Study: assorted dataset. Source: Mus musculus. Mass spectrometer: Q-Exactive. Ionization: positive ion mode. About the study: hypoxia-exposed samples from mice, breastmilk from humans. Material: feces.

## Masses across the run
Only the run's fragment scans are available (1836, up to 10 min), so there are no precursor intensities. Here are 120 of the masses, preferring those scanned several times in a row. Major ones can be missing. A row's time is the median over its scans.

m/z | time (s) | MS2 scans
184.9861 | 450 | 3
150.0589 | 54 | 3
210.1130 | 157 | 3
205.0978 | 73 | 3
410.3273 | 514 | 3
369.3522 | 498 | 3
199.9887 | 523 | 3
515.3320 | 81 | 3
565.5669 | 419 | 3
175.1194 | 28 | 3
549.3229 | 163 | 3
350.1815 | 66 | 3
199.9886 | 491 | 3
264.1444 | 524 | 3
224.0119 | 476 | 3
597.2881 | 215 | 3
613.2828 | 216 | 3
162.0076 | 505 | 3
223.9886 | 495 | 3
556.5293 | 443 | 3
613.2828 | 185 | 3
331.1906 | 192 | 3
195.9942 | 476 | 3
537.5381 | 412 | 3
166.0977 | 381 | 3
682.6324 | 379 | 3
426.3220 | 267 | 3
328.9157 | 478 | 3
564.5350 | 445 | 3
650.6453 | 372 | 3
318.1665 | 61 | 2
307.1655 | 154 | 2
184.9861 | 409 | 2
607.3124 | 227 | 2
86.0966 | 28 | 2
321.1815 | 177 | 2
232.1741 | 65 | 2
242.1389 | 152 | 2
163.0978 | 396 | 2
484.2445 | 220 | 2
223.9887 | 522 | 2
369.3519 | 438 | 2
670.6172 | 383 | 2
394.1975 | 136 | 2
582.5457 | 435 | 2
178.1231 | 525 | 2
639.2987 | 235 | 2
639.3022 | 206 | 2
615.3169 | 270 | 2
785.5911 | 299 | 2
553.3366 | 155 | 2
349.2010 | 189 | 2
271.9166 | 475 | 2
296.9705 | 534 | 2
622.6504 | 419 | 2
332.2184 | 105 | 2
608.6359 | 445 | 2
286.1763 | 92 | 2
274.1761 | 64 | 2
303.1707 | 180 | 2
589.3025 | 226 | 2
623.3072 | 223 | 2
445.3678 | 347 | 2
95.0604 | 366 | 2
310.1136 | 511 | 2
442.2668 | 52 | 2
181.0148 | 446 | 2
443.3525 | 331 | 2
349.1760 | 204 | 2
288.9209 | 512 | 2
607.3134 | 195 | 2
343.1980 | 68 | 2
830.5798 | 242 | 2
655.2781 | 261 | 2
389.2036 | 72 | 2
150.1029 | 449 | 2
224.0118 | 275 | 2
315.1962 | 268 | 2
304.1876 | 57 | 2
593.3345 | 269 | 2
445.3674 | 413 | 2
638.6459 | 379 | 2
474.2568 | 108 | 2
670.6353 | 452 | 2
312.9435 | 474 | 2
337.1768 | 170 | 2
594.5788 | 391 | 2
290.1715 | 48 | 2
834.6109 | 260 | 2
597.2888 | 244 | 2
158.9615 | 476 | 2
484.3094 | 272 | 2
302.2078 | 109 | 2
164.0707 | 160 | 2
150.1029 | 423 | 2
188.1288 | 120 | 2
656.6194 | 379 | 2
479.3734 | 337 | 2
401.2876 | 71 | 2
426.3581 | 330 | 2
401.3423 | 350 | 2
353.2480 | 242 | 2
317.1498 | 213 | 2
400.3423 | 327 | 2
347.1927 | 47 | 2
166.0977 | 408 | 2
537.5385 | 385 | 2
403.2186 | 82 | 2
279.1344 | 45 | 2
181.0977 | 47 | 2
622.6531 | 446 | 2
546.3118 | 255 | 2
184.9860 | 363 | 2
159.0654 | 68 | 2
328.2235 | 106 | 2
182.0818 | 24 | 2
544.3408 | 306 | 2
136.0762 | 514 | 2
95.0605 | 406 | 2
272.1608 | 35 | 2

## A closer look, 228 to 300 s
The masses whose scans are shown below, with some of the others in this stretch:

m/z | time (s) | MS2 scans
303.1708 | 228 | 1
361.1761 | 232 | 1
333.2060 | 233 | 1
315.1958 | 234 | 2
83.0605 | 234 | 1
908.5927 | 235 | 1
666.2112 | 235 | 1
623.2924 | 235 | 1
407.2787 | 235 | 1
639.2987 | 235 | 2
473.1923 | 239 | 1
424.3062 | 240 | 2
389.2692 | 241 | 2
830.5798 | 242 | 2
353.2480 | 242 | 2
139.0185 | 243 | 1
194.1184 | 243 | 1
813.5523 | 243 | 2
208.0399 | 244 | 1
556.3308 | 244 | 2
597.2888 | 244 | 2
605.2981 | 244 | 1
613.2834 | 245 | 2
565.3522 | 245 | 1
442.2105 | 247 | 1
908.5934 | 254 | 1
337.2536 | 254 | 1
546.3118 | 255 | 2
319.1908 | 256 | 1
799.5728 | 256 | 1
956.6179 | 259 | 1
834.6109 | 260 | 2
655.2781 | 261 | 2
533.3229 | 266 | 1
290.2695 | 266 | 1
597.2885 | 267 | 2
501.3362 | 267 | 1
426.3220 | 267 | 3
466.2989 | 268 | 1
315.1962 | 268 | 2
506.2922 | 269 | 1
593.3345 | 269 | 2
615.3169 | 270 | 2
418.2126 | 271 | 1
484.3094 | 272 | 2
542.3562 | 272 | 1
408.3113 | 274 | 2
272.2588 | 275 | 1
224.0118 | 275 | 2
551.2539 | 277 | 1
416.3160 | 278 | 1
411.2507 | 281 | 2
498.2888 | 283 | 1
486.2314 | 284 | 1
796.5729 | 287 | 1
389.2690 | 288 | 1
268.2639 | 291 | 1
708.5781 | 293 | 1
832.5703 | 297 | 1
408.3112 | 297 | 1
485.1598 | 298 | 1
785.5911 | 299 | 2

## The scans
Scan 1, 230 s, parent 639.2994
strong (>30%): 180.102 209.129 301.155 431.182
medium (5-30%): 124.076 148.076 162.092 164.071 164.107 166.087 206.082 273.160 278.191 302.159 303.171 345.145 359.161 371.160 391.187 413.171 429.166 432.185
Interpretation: Fragments with one fitting formula: 164.107 C10H14NO+, 124.076 C7H10NO+. Formula: undetermined. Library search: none.

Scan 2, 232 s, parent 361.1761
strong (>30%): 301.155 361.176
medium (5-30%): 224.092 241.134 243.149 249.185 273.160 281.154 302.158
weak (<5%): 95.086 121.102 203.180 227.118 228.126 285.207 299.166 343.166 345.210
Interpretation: Best ion formula, uncertain: C19H25N2O5+.
Peaks:
  m/z 121.102 C9H13+
  m/z 224.092 C11H14NO4+
  m/z 241.134 C15H17N2O+
  m/z 243.149 C15H19N2O+
  m/z 249.185 C16H25O2+
  m/z 273.160 C16H21N2O2+ (C3H4O3 lost)
  m/z 301.155 C17H21N2O3+ (C2H4O2 lost)
  m/z 361.176 C19H25N2O5+ precursor

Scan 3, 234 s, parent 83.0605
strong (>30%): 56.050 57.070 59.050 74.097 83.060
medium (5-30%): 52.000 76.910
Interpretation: [M+H]+ of C4H6N2; best candidate, uncertain: Fomepizole, Cc1cn[nH]c1. Some main peaks are unassigned, so the spectrum may be mixed.

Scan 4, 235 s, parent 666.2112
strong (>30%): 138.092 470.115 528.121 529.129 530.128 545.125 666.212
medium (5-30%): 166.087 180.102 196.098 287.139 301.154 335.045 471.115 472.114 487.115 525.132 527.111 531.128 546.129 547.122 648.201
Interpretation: Losses from the precursor: H2O to 648.201. Fragments with one fitting formula: 138.092 C8H12NO+. Ranked ion formulas (unconfirmed): C36H32N3O10+, score 0.09. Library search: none.

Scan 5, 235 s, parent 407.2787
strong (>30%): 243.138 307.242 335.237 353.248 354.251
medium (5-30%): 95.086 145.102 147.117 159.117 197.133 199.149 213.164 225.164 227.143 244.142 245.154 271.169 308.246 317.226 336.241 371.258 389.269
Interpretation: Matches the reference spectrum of 3-alpha-7-beta-12-keto. Formula C24H38O5, ion [M+H]+, structure CC(CCC(=O)O)C1CCC2C3C(O)CC4CC(O)CCC4(C)C3CC(=O)C12C. Regioisomers cannot be ruled out by MS2. Belongs to Lipids and lipid-like molecules / Steroids and steroid derivatives.
Peaks:
  m/z 95.086 C7H11+
  m/z 145.102 C11H13+
  m/z 147.117 C11H15+
  m/z 159.117 C12H15+
  m/z 197.133 C15H17+
  m/z 199.149 C15H19+
  m/z 213.164 C16H21+
  m/z 245.154 C16H21O2+
  m/z 307.242 C23H31+
  m/z 317.226 C24H29+
  m/z 335.237 C24H31O+
  m/z 353.248 C24H33O2+ (3 H2O lost)
  m/z 371.258 C24H35O3+ (2 H2O lost)
  m/z 389.269 C24H37O4+ (H2O lost)

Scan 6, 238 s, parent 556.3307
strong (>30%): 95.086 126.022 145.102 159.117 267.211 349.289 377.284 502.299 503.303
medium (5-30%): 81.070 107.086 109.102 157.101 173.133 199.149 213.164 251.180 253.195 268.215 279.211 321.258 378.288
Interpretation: Ion C29H50NO7S+, likely [M+H]+ of C29H49NO7S; structure open. Likely class: Steroids and steroid derivatives.
Peaks:
  m/z 81.070 C6H9+
  m/z 95.086 C7H11+
  m/z 107.086 C8H11+
  m/z 109.102 C8H13+
  m/z 126.022 C2H8NO3S+
  m/z 145.102 C11H13+
  m/z 157.101 C12H13+
  m/z 159.117 C12H15+
  m/z 173.133 C13H17+
  m/z 199.149 C15H19+
  m/z 213.164 C16H21+
  m/z 251.180 C19H23+
  m/z 253.195 C19H25+
  m/z 267.211 C20H27+
  m/z 279.211 C21H27+
  m/z 349.289 C26H37+
  m/z 377.284 C27H37O+
  m/z 502.299 C29H44NO4S+ (3 H2O lost)

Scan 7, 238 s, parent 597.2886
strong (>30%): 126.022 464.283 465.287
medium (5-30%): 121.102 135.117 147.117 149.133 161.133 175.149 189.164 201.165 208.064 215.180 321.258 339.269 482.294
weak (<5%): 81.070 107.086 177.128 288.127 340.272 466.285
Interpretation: Ion formula C26H49N2O9S2+; adduct and structure open.

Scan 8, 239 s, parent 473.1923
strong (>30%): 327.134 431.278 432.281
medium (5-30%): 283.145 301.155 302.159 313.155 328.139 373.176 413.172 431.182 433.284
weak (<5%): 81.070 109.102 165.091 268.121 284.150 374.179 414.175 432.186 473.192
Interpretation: Losses from the precursor: C2H2O to 431.182, C6H10O4 to 327.134. Formula: undetermined. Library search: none.

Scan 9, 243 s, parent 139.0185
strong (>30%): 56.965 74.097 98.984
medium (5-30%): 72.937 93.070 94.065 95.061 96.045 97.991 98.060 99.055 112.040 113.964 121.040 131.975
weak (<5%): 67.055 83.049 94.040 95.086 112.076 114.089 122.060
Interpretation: Formula: undetermined. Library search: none.

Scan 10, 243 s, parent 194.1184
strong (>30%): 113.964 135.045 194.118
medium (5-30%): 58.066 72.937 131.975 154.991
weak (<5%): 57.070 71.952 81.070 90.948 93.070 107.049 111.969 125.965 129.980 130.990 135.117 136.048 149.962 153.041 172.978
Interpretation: Ion C11H16NO2+, likely [M+H]+ of C11H15NO2; structure open.

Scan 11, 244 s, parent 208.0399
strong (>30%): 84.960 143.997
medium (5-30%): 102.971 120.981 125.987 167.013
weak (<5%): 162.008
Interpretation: Probably not a sample metabolite as such: calcium adduct ion, CaC7H10N3O2+.

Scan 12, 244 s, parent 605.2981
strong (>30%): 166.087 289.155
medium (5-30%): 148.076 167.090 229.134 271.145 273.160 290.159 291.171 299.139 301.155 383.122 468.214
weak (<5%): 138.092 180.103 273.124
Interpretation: Ion C33H41N4O7+, likely [M+H]+ of C33H40N4O7; structure open. Likely class: Tetrapyrroles and derivatives.
Peaks:
  m/z 148.076 C9H10NO+
  m/z 166.087 C9H12NO2+
  m/z 180.103 C10H14NO2+
  m/z 229.134 C14H17N2O+
  m/z 271.145 C16H19N2O2+
  m/z 273.124 C15H17N2O3+
  m/z 273.160 C16H21N2O2+
  m/z 289.155 C16H21N2O3+
  m/z 291.171 C16H23N2O3+
  m/z 299.139 C17H19N2O3+
  m/z 301.155 C17H21N2O3+
  m/z 468.214 C25H30N3O6+

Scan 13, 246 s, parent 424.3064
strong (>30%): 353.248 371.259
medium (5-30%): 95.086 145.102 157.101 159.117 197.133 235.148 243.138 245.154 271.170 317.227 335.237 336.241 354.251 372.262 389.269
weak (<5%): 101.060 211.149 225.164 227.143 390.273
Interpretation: Appears at about the same time as scan 5, and together they fit one molecule, C24H38O5, as [M+H]+ there and [M+NH4]+ here. Without that clue: [M+NH4]+ of C24H38O5; probably 3-Dehydrocholic acid, CC(CCC(=O)O)C1CCC2C3C(O)CC4CC(=O)CCC4(C)C3CC(O)C12C or a near isomer. Likely class: Steroids and steroid derivatives.
Chance of each structure for C24H38O5 [M+NH4]+:
  3-Dehydrocholic acid, CC(CCC(=O)O)C1CCC2C3C(O)CC4CC(=O)CCC4(C)C3CC(O)C12C, p=38%
  none of these, p=62%
Peaks:
  m/z 95.086 C7H11+
  m/z 101.060 C5H9O2+
  m/z 145.102 C11H13+
  m/z 157.101 C12H13+
  m/z 159.117 C12H15+
  m/z 197.133 C15H17+
  m/z 211.149 C16H19+
  m/z 225.164 C17H21+
  m/z 227.143 C16H19O+
  m/z 335.237 C24H31O+
  m/z 353.248 C24H33O2+
  m/z 371.259 C24H35O3+ (2 H2O + NH3 lost)
  m/z 389.269 C24H37O4+ (H2O + NH3 lost)

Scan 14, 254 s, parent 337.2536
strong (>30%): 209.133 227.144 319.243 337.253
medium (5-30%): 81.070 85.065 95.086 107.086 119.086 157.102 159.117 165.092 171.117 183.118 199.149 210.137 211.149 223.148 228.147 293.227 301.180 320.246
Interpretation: Best ion formula, uncertain: C24H33O+.
Peaks:
  m/z 81.070 C6H9+
  m/z 85.065 C5H9O+
  m/z 95.086 C7H11+
  m/z 107.086 C8H11+
  m/z 119.086 C9H11+
  m/z 157.102 C12H13+
  m/z 159.117 C12H15+
  m/z 171.117 C13H15+
  m/z 183.118 C14H15+
  m/z 199.149 C15H19+
  m/z 209.133 C16H17+
  m/z 211.149 C16H19+
  m/z 223.148 C17H19+
  m/z 227.144 C16H19O+
  m/z 293.227 C22H29+ (C2H4O lost)
  m/z 319.243 C24H31+ (H2O lost)
  m/z 337.253 C24H33O+ precursor

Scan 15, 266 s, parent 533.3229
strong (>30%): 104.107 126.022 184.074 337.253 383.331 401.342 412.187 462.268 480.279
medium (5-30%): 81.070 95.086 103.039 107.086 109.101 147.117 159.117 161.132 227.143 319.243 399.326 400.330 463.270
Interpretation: Fragments with one fitting formula: 161.132 C12H17+, 159.117 C12H15+, 147.117 C11H15+, 109.101 C8H13+, 107.086 C8H11+, 104.107 C5H14NO+, 103.039 C4H7O3+, 95.086 C7H11+, 81.070 C6H9+. Formula: undetermined. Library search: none.

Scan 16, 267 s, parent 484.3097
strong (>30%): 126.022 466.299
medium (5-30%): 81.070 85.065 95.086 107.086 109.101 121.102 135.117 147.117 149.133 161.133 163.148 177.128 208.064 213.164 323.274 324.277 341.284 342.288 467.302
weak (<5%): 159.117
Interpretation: Neutral formula C26H45NO5S ([M+H]+); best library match Taurolithocholic acid, SMILES CC(CCC(=O)NCCS(=O)(=O)O)C1CCC2C3CCC4CC(O)CCC4(C)C3CCC12C.
Peaks:
  m/z 81.070 C6H9+
  m/z 85.065 C5H9O+
  m/z 95.086 C7H11+
  m/z 107.086 C8H11+
  m/z 109.101 C8H13+
  m/z 121.102 C9H13+
  m/z 126.022 C2H8NO3S+
  m/z 135.117 C10H15+
  m/z 147.117 C11H15+
  m/z 149.133 C11H17+
  m/z 159.117 C12H15+
  m/z 161.133 C12H17+
  m/z 163.148 C12H19+
  m/z 177.128 C12H17O+
  m/z 208.064 C7H14NO4S+ from *C(C)CCC(=O)NCCS(=O)(=O)O
  m/z 213.164 C16H21+
  m/z 323.274 C24H35+
  m/z 341.284 C24H37O+
  m/z 466.299 C26H44NO4S+ (H2O lost)

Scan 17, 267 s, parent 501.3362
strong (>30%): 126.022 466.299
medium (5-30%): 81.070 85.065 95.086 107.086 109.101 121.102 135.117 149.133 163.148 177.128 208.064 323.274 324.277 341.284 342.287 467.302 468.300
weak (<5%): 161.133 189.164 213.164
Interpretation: Formula C26H45NO5S, ion [M+NH4]+. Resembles Taurolithocholic acid (CC(CCC(=O)NCCS(=O)(=O)O)C1CCC2C3CCC4CC(O)CCC4(C)C3CCC12C) but not peak for peak; possibly an isomer. The spectrum does not separate it from (((7b)-7-hydroxy-24-oxocholan-24-yl)amino)ethanesulfonic acid (CC(CCC(=O)NCCS(=O)(=O)O)C1CCC2C3C(O)CC4CCCCC4(C)C3CCC12C). (Lipids and lipid-like molecules > Steroids and steroid derivatives).
Peaks:
  m/z 81.070 C6H9+
  m/z 85.065 C5H9O+
  m/z 95.086 C7H11+
  m/z 107.086 C8H11+
  m/z 109.101 C8H13+
  m/z 121.102 C9H13+
  m/z 126.022 C2H8NO3S+
  m/z 135.117 C10H15+
  m/z 149.133 C11H17+
  m/z 161.133 C12H17+
  m/z 163.148 C12H19+
  m/z 177.128 C12H17O+
  m/z 189.164 C14H21+
  m/z 208.064 C7H14NO4S+
  m/z 213.164 C16H21+
  m/z 323.274 C24H35+
  m/z 341.284 C24H37O+

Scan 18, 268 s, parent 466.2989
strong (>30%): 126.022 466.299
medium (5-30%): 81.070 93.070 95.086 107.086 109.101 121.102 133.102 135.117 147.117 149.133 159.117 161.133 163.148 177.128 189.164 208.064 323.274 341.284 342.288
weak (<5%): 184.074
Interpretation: Comes out with scan 16, and the two masses fit one molecule, C26H45NO5S, as [M+H]+ there and [M+H-H2O]+ here. So this ion is probably C26H44NO4S+.
Peaks:
  m/z 81.070 C6H9+
  m/z 93.070 C7H9+
  m/z 95.086 C7H11+
  m/z 107.086 C8H11+
  m/z 109.101 C8H13+
  m/z 121.102 C9H13+
  m/z 126.022 C2H8NO3S+
  m/z 133.102 C10H13+
  m/z 135.117 C10H15+
  m/z 147.117 C11H15+
  m/z 149.133 C11H17+
  m/z 159.117 C12H15+
  m/z 161.133 C12H17+
  m/z 163.148 C12H19+
  m/z 177.128 C12H17O+
  m/z 189.164 C14H21+
  m/z 208.064 C7H14NO4S+
  m/z 323.274 C24H35+
  m/z 341.284 C24H37O+
  m/z 466.299 C26H44NO4S+ precursor

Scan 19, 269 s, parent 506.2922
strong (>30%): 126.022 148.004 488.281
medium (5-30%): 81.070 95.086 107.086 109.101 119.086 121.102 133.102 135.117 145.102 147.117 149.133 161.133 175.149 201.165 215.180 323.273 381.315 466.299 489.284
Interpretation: Comes out with scan 16, and the two masses fit one molecule, C26H45NO5S, as [M+H]+ there and [M+Na]+ here. [M+Na]+ of C26H45NO5S; probably Taurolithocholic acid, CC(CCC(=O)NCCS(=O)(=O)O)C1CCC2C3CCC4CC(O)CCC4(C)C3CCC12C or a near isomer. Likely class: Steroids and steroid derivatives.
Peaks:
  m/z 81.070 C6H9+
  m/z 95.086 C7H11+
  m/z 107.086 C8H11+
  m/z 109.101 C8H13+
  m/z 119.086 C9H11+
  m/z 121.102 C9H13+
  m/z 126.022 C2H8NO3S+
  m/z 133.102 C10H13+
  m/z 135.117 C10H15+
  m/z 145.102 C11H13+
  m/z 147.117 C11H15+
  m/z 148.004 C2H7NNaO3S+
  m/z 149.133 C11H17+
  m/z 161.133 C12H17+
  m/z 175.149 C13H19+
  m/z 201.165 C15H21+
  m/z 215.180 C16H23+
  m/z 323.273 C24H35+
  m/z 381.315 C25H42NaO+
  m/z 488.281 C26H43NNaO4S+ (H2O lost)

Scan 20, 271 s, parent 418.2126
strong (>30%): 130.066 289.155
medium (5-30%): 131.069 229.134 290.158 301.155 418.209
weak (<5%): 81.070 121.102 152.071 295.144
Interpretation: Ion C25H28N3O3+, likely [M+H]+ of C25H27N3O3; structure open.
Peaks:
  m/z 81.070 C6H9+
  m/z 130.066 C9H8N+
  m/z 229.134 C14H17N2O+
  m/z 289.155 C16H21N2O3+
  m/z 301.155 C17H21N2O3+
  m/z 418.209 C25H28N3O3+ precursor

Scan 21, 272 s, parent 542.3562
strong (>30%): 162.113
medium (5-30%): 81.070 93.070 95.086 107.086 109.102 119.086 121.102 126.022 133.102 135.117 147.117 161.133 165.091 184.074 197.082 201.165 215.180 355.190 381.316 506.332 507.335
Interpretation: Fragments with one fitting formula: 162.113 C7H16NO3+, 161.133 C12H17+, 147.117 C11H15+, 135.117 C10H15+, 133.102 C10H13+, 121.102 C9H13+, 119.086 C9H11+, 109.102 C8H13+, 107.086 C8H11+, 95.086 C7H11+, 93.070 C7H9+, 81.070 C6H9+. Formula: undetermined. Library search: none.

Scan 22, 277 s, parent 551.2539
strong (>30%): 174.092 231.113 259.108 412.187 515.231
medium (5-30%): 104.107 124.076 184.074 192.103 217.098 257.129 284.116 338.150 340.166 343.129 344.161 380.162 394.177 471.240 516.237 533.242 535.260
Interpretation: Fragments with one fitting formula: 124.076 C7H10NO+, 104.107 C5H14NO+. Ranked ion formulas (unconfirmed): C26H39N4O7S+, score 0.13. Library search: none.

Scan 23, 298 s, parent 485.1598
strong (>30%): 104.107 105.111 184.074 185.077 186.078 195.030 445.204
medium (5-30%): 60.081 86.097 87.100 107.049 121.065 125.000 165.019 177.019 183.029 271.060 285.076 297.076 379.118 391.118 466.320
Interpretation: Fragments with one fitting formula: 121.065 C8H9O+, 107.049 C7H7O+, 104.107 C5H14NO+, 86.097 C5H12N+, 60.081 C3H10N+. Formula: undetermined. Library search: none.

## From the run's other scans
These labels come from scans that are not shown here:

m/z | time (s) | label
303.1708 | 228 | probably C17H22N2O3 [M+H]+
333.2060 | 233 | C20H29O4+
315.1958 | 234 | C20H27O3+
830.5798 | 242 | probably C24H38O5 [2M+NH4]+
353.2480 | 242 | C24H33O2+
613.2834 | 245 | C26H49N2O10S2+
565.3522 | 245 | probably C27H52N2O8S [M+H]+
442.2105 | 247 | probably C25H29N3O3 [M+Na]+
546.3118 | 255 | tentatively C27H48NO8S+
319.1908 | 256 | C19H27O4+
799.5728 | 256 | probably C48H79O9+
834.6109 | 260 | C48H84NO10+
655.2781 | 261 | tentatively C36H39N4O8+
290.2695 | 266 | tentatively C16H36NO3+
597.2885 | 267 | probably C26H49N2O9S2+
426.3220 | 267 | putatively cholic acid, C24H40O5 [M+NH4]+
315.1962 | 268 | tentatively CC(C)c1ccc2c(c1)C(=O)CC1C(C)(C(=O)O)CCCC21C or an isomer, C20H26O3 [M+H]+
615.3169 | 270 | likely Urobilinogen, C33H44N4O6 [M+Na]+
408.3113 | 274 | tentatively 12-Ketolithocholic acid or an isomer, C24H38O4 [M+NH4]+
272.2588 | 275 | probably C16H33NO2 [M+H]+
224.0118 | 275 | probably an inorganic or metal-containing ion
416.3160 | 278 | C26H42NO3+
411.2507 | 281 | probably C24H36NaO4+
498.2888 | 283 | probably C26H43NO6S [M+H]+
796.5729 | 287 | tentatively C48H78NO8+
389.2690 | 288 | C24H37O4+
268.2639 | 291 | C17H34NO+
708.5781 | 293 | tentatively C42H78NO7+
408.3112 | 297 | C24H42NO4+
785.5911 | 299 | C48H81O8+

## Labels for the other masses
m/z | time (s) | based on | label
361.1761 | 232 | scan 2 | tentatively C19H25N2O5+
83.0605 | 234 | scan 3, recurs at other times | tentatively Fomepizole, C4H6N2 [M+H]+ (the spectrum may be mixed) (perhaps background, or a peak's tail)
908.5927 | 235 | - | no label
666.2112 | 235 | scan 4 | no label
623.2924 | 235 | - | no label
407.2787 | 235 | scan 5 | putatively 3-alpha-7-beta-12-keto, C24H38O5 [M+H]+
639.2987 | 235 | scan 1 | no label
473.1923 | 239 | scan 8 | no label
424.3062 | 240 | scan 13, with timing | likely 3-Dehydrocholic acid or an isomer, C24H38O5 [M+NH4]+, though it may just be [M+NH4]+ of the molecule that gives 407.2787 (putatively 3-alpha-7-beta-12-keto)
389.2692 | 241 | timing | probably [M+H-H2O]+ of the molecule that gives 830.5798 (C24H38O5)
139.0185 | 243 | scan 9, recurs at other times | no label (perhaps background, or a peak's tail)
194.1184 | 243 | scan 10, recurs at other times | probably C11H15NO2 [M+H]+ (perhaps background, or a peak's tail)
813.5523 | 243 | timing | probably [2M+H]+ of the molecule that gives 830.5798 (C24H38O5)
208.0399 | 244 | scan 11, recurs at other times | probably a calcium adduct ion (perhaps background, or a peak's tail)
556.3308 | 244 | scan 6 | probably C29H49NO7S [M+H]+
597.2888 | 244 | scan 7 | probably C26H49N2O9S2+
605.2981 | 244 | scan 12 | probably C33H40N4O7 [M+H]+
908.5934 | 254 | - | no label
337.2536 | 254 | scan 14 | tentatively C24H33O+
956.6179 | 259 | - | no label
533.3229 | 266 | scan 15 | no label
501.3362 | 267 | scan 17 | tentatively Taurolithocholic acid or an isomer, C26H45NO5S [M+NH4]+
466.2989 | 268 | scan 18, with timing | probably [M+H-H2O]+ of the molecule that gives 484.3094 (putatively Taurolithocholic acid)
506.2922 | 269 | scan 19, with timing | probably [M+Na]+ of the molecule that gives 484.3094 (putatively Taurolithocholic acid)
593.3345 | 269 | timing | probably [M+H]+ of the molecule that gives 615.3169 (likely Urobilinogen)
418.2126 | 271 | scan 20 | probably C25H27N3O3 [M+H]+
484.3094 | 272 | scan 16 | putatively Taurolithocholic acid, C26H45NO5S [M+H]+
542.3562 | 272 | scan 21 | no label
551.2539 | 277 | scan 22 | no label
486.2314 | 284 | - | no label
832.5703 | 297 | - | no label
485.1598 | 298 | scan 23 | no label

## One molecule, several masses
- At 242 s, 3 masses probably come from one molecule, C24H38O5: 830.5798 [2M+NH4]+, 389.2692 [M+H-H2O]+ and 813.5523 [2M+H]+.
- At 270 s, 2 masses probably come from one molecule, likely Urobilinogen (C33H44N4O6): 615.3169 [M+Na]+ and 593.3345 [M+H]+.
- At 272 s, 3 masses probably come from one molecule, putatively Taurolithocholic acid (C26H45NO5S): 484.3094 [M+H]+, 506.2922 [M+Na]+ and 466.2989 [M+H-H2O]+.